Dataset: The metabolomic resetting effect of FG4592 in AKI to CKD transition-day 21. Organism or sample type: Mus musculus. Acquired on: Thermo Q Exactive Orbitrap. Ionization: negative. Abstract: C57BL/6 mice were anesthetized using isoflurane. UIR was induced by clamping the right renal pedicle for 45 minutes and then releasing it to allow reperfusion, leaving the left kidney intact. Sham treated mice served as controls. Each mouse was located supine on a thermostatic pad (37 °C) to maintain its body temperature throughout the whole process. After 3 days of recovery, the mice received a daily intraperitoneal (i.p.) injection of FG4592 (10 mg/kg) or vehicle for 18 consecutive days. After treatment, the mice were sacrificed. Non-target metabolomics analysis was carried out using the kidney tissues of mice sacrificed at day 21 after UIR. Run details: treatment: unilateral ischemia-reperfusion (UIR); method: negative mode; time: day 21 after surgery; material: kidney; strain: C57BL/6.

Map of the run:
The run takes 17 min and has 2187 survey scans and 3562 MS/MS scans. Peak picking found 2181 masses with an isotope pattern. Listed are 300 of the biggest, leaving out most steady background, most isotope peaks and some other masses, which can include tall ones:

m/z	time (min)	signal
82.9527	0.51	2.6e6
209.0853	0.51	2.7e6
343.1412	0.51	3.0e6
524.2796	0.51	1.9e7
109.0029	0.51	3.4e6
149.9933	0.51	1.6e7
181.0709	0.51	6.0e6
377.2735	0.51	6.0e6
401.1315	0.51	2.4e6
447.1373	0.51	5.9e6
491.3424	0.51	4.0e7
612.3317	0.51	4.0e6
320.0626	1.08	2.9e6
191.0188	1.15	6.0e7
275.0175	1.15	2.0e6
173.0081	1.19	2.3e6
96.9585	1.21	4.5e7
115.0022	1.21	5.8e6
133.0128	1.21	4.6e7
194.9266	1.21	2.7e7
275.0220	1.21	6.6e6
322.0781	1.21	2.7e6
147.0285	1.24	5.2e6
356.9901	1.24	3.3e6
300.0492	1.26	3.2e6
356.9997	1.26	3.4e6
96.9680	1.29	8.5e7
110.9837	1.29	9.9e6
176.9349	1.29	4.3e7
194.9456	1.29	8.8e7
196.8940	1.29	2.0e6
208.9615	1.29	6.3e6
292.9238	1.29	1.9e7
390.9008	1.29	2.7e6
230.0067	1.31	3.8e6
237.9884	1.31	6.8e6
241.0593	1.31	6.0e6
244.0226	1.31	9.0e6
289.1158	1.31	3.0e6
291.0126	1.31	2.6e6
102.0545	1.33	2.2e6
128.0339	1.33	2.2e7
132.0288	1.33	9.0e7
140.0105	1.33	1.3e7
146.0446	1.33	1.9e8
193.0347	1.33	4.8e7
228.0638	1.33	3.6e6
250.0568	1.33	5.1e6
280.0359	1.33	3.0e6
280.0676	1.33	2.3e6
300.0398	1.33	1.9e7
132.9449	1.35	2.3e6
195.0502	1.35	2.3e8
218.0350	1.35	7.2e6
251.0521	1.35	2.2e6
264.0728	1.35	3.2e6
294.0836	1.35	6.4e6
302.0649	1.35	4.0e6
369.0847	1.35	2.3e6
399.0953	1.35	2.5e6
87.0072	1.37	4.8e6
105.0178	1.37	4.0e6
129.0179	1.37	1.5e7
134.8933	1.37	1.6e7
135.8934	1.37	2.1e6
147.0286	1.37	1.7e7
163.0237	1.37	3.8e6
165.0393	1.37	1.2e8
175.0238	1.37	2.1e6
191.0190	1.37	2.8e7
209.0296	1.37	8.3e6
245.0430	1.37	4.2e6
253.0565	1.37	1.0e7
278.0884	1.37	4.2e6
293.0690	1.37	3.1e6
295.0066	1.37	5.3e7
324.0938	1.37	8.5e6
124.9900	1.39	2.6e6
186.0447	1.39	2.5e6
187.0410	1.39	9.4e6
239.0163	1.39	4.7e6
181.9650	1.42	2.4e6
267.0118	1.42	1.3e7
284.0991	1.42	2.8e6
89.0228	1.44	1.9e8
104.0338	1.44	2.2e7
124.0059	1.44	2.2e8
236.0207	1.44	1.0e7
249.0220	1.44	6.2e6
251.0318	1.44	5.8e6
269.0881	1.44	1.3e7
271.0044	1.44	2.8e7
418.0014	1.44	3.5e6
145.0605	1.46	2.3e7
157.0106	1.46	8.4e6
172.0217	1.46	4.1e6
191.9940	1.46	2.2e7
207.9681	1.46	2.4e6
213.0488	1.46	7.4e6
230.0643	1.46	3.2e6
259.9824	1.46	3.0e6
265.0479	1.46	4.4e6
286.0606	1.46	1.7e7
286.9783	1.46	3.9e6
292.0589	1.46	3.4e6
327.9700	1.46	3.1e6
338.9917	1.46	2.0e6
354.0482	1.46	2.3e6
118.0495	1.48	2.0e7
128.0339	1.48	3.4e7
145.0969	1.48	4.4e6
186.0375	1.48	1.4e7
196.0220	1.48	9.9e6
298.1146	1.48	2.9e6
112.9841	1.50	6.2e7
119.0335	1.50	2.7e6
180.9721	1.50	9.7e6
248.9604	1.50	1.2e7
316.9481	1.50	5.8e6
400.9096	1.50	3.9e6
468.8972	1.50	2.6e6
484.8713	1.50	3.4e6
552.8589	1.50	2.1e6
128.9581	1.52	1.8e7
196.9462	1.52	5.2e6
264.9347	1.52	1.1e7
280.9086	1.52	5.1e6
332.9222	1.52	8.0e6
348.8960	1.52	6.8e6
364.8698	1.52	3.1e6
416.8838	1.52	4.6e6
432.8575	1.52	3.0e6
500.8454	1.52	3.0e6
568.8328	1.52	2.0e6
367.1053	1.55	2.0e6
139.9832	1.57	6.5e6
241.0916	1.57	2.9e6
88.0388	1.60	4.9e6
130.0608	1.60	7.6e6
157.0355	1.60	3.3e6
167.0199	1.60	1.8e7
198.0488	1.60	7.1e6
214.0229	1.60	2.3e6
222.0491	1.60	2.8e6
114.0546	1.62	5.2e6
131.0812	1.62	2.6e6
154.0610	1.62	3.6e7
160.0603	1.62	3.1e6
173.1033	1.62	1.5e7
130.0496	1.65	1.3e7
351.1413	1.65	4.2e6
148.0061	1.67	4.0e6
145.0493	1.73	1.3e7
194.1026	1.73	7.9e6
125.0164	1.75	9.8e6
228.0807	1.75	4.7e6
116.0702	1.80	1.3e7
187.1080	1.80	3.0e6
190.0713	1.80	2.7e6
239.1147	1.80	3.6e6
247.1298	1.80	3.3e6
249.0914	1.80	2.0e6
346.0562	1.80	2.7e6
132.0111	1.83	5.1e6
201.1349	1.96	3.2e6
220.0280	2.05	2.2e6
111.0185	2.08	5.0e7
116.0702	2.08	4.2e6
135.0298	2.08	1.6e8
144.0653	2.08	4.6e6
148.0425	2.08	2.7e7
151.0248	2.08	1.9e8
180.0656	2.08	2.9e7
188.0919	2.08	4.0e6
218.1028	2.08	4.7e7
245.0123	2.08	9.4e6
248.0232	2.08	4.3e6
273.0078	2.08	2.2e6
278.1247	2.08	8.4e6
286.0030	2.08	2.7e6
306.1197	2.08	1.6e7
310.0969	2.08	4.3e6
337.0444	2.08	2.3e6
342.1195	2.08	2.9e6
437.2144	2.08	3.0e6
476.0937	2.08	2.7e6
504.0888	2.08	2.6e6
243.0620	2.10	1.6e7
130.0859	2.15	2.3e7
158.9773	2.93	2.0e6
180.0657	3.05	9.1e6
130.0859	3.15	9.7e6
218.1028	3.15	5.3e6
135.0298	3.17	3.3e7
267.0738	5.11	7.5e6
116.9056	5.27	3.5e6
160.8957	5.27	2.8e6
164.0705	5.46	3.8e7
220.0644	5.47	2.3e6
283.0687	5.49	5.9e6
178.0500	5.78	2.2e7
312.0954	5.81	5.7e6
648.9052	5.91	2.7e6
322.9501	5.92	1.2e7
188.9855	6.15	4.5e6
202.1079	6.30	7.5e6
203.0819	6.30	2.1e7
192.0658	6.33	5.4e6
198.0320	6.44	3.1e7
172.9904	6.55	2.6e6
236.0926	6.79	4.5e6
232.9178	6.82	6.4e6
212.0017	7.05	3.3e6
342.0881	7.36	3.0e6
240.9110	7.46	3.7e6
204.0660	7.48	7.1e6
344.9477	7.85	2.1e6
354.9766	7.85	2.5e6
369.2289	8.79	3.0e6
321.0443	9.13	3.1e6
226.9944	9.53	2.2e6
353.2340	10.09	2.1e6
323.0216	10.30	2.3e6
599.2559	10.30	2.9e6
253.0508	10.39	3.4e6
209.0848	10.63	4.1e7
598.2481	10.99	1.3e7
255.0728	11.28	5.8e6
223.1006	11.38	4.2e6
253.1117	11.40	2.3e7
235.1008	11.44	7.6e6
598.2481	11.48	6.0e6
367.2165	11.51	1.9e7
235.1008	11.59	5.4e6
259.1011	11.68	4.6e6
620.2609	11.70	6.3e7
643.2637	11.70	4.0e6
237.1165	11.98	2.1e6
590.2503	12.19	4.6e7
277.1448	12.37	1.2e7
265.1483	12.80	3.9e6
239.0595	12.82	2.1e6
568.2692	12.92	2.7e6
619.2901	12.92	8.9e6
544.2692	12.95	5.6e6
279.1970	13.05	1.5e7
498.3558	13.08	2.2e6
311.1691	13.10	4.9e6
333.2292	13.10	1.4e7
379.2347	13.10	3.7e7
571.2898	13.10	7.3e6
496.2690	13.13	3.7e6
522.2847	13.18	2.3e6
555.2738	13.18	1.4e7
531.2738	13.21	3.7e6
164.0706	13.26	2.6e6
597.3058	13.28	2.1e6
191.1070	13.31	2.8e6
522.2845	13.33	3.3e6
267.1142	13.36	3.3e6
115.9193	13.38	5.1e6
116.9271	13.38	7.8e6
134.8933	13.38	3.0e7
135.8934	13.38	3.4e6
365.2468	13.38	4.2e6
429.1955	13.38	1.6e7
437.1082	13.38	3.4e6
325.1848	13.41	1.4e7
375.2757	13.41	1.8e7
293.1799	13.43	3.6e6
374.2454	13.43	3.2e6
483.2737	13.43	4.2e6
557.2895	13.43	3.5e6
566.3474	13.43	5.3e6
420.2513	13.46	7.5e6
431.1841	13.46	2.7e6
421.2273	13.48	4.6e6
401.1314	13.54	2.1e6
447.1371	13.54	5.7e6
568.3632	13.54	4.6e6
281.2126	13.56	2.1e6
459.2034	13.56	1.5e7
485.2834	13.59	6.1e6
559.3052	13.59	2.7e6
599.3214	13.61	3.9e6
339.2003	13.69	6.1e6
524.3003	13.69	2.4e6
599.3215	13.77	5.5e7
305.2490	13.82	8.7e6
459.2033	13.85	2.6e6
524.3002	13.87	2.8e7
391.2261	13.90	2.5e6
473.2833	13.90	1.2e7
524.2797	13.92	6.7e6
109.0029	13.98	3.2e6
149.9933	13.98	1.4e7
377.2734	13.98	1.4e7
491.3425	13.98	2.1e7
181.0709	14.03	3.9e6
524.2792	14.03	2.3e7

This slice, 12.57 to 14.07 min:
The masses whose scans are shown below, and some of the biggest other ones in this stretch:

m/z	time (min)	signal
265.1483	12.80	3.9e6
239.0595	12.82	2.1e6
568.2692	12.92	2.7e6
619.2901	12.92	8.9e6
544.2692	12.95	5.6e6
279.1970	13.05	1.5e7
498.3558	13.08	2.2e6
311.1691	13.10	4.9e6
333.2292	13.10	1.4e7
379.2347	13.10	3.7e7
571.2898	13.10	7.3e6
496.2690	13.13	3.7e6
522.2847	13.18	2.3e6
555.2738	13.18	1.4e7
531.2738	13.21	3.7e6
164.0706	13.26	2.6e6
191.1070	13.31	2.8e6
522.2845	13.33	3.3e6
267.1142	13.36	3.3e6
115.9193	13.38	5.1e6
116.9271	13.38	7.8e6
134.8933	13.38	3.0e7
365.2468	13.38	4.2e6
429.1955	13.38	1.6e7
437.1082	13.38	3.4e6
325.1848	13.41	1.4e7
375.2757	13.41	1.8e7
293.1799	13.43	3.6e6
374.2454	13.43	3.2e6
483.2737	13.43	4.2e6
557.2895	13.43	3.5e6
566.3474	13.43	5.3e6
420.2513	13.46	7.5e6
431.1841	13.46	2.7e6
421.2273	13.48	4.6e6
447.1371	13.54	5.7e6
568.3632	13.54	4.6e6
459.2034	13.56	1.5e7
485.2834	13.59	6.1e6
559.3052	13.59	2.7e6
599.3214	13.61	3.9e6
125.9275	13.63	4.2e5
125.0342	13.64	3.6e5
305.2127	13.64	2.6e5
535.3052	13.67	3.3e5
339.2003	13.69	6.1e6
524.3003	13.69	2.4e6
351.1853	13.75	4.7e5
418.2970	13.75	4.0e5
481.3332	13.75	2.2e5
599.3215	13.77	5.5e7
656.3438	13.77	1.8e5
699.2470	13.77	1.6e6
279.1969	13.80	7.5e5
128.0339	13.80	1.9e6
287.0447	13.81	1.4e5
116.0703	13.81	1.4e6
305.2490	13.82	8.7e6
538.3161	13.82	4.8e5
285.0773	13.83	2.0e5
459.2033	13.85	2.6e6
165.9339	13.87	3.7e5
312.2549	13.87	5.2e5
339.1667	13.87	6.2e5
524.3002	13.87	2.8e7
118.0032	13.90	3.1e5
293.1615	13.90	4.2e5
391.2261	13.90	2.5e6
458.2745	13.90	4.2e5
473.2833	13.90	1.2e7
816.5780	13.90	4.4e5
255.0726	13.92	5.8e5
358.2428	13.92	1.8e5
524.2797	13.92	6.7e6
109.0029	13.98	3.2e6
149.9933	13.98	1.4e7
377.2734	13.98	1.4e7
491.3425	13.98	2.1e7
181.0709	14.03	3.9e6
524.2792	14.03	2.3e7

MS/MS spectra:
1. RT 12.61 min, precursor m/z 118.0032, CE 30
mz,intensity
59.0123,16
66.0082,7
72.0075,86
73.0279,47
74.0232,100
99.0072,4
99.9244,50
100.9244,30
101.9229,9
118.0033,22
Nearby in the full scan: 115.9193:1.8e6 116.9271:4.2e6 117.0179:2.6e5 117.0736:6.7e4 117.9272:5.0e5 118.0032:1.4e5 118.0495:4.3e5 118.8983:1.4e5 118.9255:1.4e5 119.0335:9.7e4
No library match. Formula: undetermined. The spectrum may be mixed.

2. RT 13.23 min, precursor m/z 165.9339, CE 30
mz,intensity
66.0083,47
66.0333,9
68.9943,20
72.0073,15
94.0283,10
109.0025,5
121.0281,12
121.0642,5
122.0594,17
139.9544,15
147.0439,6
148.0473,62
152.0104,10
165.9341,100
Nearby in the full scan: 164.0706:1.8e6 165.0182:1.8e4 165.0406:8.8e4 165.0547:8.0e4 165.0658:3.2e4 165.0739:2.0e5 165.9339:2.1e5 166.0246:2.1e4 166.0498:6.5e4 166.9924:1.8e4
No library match. Formula: undetermined.

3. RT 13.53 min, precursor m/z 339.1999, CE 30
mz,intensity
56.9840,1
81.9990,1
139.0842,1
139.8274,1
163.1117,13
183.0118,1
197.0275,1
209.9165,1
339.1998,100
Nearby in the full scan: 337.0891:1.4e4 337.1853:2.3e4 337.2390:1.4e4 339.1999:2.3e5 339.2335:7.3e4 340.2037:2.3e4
C19H31O3S-; most likely C19H32O3S as [M-H]-. No structure assigned. Estimated probability 0.83. Class: Benzene and substituted derivatives.
Peaks:
  163.1117: C11H15O-
  183.0118: C8H7O3S-
  197.0275: C9H9O3S-
  339.1998: precursor
Candidates for C19H32O3S [M-H]-, with the chance of each:
  4-tridecylbenzenesulfonic acid, CCCCCCCCCCCCCc1ccc(S(=O)(=O)O)cc1: 6%
  4-tridecan-3-ylbenzenesulfonic acid, CCCCCCCCCCC(CC)c1ccc(S(=O)(=O)O)cc1: 4%
  2-tridecylbenzenesulfonic acid, CCCCCCCCCCCCCc1ccccc1S(=O)(=O)O: 3%
  something else: 87%

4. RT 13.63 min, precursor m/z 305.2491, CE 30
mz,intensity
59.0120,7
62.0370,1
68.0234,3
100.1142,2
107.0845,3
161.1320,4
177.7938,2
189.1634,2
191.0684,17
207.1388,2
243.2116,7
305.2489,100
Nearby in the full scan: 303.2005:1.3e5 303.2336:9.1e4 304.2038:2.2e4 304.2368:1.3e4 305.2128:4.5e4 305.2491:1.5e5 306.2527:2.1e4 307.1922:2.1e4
Best ion formula, uncertain: C20H33O2-. May be an in-source fragment. Estimated probability 0.78.
Peaks:
  59.0120: C2H3O2-
  107.0845: C8H11-
  161.1320: C12H17-
  189.1634: C14H21-
  207.1388: C13H19O2-
  243.2116: C18H27-
  305.2489: precursor

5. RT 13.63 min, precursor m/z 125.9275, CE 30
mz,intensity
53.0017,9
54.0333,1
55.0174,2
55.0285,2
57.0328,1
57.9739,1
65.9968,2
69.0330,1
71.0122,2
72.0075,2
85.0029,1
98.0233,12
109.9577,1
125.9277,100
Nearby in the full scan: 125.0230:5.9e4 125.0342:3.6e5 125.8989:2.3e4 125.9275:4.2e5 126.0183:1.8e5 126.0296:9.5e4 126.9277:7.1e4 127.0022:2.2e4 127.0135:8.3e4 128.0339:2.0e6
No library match. Formula: undetermined.

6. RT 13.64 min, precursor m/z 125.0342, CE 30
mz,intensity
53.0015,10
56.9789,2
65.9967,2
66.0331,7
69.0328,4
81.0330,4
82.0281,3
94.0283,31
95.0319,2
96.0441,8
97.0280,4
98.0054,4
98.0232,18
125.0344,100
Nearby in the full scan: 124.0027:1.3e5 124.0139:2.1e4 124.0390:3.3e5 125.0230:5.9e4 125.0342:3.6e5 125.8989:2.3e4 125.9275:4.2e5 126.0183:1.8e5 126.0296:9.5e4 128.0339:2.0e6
C5H5N2O2-; most likely C5H6N2O2 as [M-H]-. No structure assigned.

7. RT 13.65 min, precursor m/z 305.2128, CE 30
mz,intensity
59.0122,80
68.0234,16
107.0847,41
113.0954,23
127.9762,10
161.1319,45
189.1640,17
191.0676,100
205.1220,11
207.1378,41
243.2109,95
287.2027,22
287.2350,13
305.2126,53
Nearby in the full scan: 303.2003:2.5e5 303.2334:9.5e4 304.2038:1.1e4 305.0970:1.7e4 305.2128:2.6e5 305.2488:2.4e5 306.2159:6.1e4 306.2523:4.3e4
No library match. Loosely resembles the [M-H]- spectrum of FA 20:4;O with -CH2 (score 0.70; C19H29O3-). Candidate ion formulas, none certain: C19H29O3- 0.84. Top candidate: [M-H]- of C19H30O3. If C19H29O3-: fragment formulas: 243.2109 C18H27-, 207.1378 C13H19O2-, 205.1220 C13H17O2-, 191.0676 C11H11O3-, 189.1640 C14H21-, 161.1319 C12H17-, 113.0954 C7H13O-, 107.0847 C8H11-, 59.0122 C2H3O2-. Mass differences fit H2O to 287.2027.

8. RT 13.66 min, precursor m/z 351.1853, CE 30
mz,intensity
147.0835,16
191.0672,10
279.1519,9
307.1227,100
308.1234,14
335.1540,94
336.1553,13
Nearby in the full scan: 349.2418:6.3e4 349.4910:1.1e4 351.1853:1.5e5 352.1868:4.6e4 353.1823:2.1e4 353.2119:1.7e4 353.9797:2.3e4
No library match. Candidate ion formulas, none certain: C17H27N4O2S- 0.11.

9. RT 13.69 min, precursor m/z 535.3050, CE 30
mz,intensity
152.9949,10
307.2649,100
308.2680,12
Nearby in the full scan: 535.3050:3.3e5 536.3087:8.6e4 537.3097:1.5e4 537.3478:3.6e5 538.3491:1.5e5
lysophosphatidylglycerol; LPG 20:2; C26H49O9P; [M-H]-.
Peaks:
  152.9949: C3H6O5P-
  307.2649: C20H35O2-

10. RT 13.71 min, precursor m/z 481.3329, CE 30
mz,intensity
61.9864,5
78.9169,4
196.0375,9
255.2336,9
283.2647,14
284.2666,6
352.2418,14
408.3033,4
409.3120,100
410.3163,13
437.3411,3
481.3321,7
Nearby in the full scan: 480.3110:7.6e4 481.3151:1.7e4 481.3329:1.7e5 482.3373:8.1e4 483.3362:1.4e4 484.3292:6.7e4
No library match. Formula: undetermined.

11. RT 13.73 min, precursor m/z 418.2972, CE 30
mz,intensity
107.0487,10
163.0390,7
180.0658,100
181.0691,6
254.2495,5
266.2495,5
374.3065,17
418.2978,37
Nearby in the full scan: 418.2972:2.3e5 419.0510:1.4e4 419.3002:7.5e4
[M-H]- of C25H41NO4; probably Tyr-C16:0, CCCCCCCCCCCCCCCC(=O)NC(Cc1ccc(O)cc1)C(=O)O or a near isomer. Estimated probability 0.83. Class: Carboxylic acids and derivatives.
Peaks:
  107.0487: C7H7O-
  163.0390: C9H7O3-
  180.0658: C9H10NO3-
  254.2495: C16H32NO-
  266.2495: C17H32NO-
  374.3065: C24H40NO2-

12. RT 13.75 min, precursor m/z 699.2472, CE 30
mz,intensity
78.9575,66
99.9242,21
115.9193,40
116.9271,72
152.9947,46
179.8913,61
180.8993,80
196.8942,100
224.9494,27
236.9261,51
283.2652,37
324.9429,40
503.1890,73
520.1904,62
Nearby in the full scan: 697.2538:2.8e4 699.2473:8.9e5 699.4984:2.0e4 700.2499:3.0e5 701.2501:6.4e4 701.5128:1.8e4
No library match. Formula: undetermined.

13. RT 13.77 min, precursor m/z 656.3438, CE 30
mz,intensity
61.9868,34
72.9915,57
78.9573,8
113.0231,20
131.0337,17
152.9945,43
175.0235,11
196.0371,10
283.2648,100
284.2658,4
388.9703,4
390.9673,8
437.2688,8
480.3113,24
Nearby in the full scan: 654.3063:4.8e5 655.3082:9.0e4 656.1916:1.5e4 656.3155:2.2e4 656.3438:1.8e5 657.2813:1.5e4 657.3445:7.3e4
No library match. Formula: undetermined. Mass differences fit C6H8O6 to 480.3113. By mass alone: 72.9915 C2HO3-.

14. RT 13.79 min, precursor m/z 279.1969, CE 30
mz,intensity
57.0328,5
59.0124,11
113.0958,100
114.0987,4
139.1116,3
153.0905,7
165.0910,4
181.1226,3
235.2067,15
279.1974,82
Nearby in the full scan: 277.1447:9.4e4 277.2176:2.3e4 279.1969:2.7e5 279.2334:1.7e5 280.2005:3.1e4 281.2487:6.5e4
Tentatively the lipid FA 17:3;O (C17H28O3, [M-H]-). Estimated probability 0.61.
Peaks:
  57.0328: C3H5O-
  59.0124: C2H3O2-
  113.0958: C7H13O-
  153.0905: C9H13O2-
  235.2067: C16H27O-

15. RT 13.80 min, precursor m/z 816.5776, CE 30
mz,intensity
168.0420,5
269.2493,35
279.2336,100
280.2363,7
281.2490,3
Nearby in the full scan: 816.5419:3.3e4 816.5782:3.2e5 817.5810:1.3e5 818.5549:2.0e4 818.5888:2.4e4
Best ion formula, uncertain: C44H83NO10P-. Estimated probability 0.53.
Peaks:
  269.2493: C17H33O2-
  279.2336: C18H31O2-

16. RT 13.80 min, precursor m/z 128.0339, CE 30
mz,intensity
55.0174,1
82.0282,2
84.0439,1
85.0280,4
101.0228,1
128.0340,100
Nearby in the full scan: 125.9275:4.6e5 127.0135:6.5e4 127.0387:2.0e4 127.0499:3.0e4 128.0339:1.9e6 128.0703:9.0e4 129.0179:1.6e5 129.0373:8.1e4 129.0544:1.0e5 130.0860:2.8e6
Best ion formula, uncertain: C5H6NO3-. This scan alone may not settle the call. Estimated probability 0.88.
Peaks:
  55.0174: C3H3O-
  82.0282: C4H4NO-
  84.0439: C4H6NO-
  85.0280: C4H5O2-
  101.0228: C4H5O3-
  128.0340: precursor

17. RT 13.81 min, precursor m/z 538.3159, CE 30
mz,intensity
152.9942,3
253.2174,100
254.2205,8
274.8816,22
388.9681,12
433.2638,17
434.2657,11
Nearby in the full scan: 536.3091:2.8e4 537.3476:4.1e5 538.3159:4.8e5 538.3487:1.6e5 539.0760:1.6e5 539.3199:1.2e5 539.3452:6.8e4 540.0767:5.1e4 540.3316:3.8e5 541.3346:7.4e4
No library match. Candidate ion formulas, none certain: C25H49NO9P- 0.25.

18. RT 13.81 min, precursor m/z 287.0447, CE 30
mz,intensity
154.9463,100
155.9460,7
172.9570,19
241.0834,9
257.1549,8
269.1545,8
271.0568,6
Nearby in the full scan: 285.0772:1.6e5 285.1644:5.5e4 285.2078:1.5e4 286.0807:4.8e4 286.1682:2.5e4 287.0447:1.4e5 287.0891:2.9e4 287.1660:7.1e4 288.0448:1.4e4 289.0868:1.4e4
Likely inorganic or metal-containing ion. This scan alone may not settle the call. Estimated probability 0.78.

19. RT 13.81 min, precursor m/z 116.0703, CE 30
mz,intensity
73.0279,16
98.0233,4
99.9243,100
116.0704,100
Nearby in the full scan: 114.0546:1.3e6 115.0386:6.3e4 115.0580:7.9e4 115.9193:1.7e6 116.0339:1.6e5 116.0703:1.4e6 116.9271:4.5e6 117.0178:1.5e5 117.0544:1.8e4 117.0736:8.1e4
Ion formula C5H10NO2-; adduct and structure open. The spectrum may be mixed.

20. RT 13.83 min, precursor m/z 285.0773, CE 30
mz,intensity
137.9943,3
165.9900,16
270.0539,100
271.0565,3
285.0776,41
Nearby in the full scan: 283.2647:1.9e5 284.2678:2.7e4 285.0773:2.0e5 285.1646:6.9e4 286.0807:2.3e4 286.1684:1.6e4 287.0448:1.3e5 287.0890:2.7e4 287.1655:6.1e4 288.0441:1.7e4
Probably not a sample metabolite as such: iron adduct ion, FeC13H20NONa-. Estimated probability 0.64.

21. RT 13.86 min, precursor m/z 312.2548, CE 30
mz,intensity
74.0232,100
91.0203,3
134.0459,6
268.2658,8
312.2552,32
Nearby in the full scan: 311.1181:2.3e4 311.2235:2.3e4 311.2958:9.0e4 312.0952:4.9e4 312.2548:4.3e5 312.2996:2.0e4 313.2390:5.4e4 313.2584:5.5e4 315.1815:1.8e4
[M-H]- of C18H35NO3; probably N-palmitoylglycine, CCCCCCCCCCCCCCCC(=O)NCC(=O)O or a near isomer. Estimated probability 0.87. Class: Carboxylic acids and derivatives. This scan alone may not settle the call.
Peaks:
  74.0232: C2H4NO2-
  312.2552: precursor

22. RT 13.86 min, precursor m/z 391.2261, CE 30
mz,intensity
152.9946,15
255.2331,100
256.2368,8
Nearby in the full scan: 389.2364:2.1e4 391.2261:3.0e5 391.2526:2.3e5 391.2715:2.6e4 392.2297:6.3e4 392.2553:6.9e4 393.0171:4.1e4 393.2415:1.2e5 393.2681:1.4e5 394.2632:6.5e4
C19H36O6P-; most likely C19H37O6P as [M-H]-. No structure assigned. Estimated probability 0.83.
Peaks:
  152.9946: C3H6O5P-
  255.2331: C16H31O2-
Candidates for C19H37O6P [M-H]-, with the chance of each:
  CPA(16:0/0:0), CCCCCCCCCCCCCCCC(=O)OCC1COP(=O)(O)O1: 48%
  something else: 52%

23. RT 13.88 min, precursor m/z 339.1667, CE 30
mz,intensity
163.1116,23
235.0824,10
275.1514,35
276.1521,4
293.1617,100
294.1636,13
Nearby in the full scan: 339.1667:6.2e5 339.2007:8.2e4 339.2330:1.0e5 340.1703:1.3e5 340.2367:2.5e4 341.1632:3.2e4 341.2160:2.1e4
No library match. Candidate ion formulas, none certain: C15H23N4O5- 0.23. Mass differences fit CH2O2 to 293.1617, CH2O2 + H2O to 275.1514.

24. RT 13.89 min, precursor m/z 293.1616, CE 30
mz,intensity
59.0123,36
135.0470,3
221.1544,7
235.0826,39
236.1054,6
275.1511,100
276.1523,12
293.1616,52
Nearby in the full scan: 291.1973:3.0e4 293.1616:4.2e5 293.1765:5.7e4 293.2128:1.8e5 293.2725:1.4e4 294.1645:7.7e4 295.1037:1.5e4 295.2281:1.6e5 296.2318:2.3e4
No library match. Candidate ion formulas, none certain: C14H21N4O3- 0.47. Mass differences fit H2O to 275.1511. By mass alone: 59.0123 C2H3O2-.

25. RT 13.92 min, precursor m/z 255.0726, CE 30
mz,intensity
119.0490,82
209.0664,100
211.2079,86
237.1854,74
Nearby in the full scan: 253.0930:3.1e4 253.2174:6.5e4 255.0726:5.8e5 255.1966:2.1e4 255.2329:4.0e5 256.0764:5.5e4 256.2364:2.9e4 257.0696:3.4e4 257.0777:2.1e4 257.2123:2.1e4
Best ion formula, uncertain: C9H11N4O5-. Estimated probability 0.51.
Peaks:
  209.0664: C8H9N4O3-

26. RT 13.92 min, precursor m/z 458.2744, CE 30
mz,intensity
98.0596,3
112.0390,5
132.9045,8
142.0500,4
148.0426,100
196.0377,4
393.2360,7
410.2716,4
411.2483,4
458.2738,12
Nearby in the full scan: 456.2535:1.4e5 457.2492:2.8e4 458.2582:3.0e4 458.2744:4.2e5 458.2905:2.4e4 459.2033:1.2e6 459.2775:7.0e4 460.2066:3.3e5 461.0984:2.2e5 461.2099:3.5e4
C27H40NO3S-; most likely C27H41NO3S as [M-H]-. No structure assigned. Estimated probability 0.78. Class: Carboxylic acids and derivatives. This scan alone may not settle the call.
Peaks:
  112.0390: C5H6NO2-
  148.0426: C5H10NO2S-
  393.2360: C26H33O3-
  458.2738: precursor

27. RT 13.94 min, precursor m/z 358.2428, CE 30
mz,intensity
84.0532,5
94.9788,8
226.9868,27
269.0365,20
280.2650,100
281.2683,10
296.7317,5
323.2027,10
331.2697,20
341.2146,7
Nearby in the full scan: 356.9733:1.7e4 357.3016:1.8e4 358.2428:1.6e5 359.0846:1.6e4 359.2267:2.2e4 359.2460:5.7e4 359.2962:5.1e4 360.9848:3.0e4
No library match. Candidate ion formulas, none certain: C19H36NO3S- 0.26. Mass differences fit H2O + NH3 to 323.2027.

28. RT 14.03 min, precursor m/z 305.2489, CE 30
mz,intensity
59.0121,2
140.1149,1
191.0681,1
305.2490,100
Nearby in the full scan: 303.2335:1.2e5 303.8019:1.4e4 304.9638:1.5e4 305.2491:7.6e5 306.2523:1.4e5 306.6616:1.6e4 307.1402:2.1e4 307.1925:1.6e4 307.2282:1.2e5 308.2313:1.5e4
Best ion formula, uncertain: C20H33O2-.

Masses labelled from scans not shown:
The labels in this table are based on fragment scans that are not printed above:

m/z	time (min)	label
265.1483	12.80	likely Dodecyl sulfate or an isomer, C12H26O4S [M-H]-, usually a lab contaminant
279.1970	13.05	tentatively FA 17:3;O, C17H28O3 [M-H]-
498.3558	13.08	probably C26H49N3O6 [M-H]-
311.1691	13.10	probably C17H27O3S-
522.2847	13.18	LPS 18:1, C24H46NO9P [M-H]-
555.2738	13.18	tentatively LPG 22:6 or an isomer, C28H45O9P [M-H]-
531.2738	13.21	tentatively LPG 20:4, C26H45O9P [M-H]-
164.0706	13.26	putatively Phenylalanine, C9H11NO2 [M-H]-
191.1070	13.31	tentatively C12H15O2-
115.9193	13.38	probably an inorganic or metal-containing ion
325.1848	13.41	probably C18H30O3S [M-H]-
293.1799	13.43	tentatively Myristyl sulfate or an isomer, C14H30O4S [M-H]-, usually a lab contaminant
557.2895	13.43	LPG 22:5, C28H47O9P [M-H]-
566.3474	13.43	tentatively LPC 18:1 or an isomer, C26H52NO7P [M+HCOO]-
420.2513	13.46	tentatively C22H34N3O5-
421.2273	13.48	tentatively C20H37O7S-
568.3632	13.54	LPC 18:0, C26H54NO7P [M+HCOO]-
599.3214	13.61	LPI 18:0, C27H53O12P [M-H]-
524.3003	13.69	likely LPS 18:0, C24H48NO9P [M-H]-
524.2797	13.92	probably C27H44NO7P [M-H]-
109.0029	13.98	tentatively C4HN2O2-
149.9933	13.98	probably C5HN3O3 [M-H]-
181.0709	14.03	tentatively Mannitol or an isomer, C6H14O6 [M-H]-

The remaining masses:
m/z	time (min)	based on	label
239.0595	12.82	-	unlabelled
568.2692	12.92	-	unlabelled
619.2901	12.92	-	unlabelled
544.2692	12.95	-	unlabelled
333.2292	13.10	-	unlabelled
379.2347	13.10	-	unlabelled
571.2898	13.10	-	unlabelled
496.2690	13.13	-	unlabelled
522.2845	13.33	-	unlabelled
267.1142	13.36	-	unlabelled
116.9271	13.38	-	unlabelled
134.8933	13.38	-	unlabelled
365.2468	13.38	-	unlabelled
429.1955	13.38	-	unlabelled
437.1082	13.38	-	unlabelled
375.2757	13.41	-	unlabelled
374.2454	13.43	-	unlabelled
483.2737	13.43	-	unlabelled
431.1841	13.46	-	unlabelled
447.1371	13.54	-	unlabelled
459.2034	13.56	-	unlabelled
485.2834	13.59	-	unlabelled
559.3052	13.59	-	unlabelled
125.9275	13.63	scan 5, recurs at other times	unlabelled (perhaps background, or a peak's tail)
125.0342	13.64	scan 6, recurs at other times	probably C5H6N2O2 [M-H]- (perhaps background, or a peak's tail)
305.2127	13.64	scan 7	unlabelled
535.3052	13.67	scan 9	LPG 20:2, C26H49O9P [M-H]-
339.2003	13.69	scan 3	probably C19H32O3S [M-H]-
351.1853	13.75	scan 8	unlabelled
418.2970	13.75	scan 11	likely Tyr-C16:0 or an isomer, C25H41NO4 [M-H]-
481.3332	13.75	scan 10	unlabelled
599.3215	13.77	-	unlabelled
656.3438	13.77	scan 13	unlabelled
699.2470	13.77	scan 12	unlabelled
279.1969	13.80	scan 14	tentatively FA 17:3;O, C17H28O3 [M-H]-
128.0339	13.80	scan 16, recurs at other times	tentatively C5H6NO3- (perhaps background, or a peak's tail)
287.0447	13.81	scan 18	probably an inorganic or metal-containing ion
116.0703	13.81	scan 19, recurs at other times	probably C5H10NO2- (the spectrum may be mixed) (perhaps background, or a peak's tail)
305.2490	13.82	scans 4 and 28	tentatively C20H33O2-
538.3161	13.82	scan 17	unlabelled
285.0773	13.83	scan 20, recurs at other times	probably an iron adduct ion (perhaps background, or a peak's tail)
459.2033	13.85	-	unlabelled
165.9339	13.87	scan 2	unlabelled
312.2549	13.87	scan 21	likely N-palmitoylglycine or an isomer, C18H35NO3 [M-H]-
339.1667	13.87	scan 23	unlabelled
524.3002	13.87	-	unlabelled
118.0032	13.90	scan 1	unlabelled
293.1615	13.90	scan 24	unlabelled
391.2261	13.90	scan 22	probably C19H37O6P [M-H]-
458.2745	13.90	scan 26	probably C27H41NO3S [M-H]-
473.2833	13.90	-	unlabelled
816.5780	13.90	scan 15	tentatively C44H83NO10P-
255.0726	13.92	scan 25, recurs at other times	tentatively C9H11N4O5- (perhaps background, or a peak's tail)
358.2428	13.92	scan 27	unlabelled
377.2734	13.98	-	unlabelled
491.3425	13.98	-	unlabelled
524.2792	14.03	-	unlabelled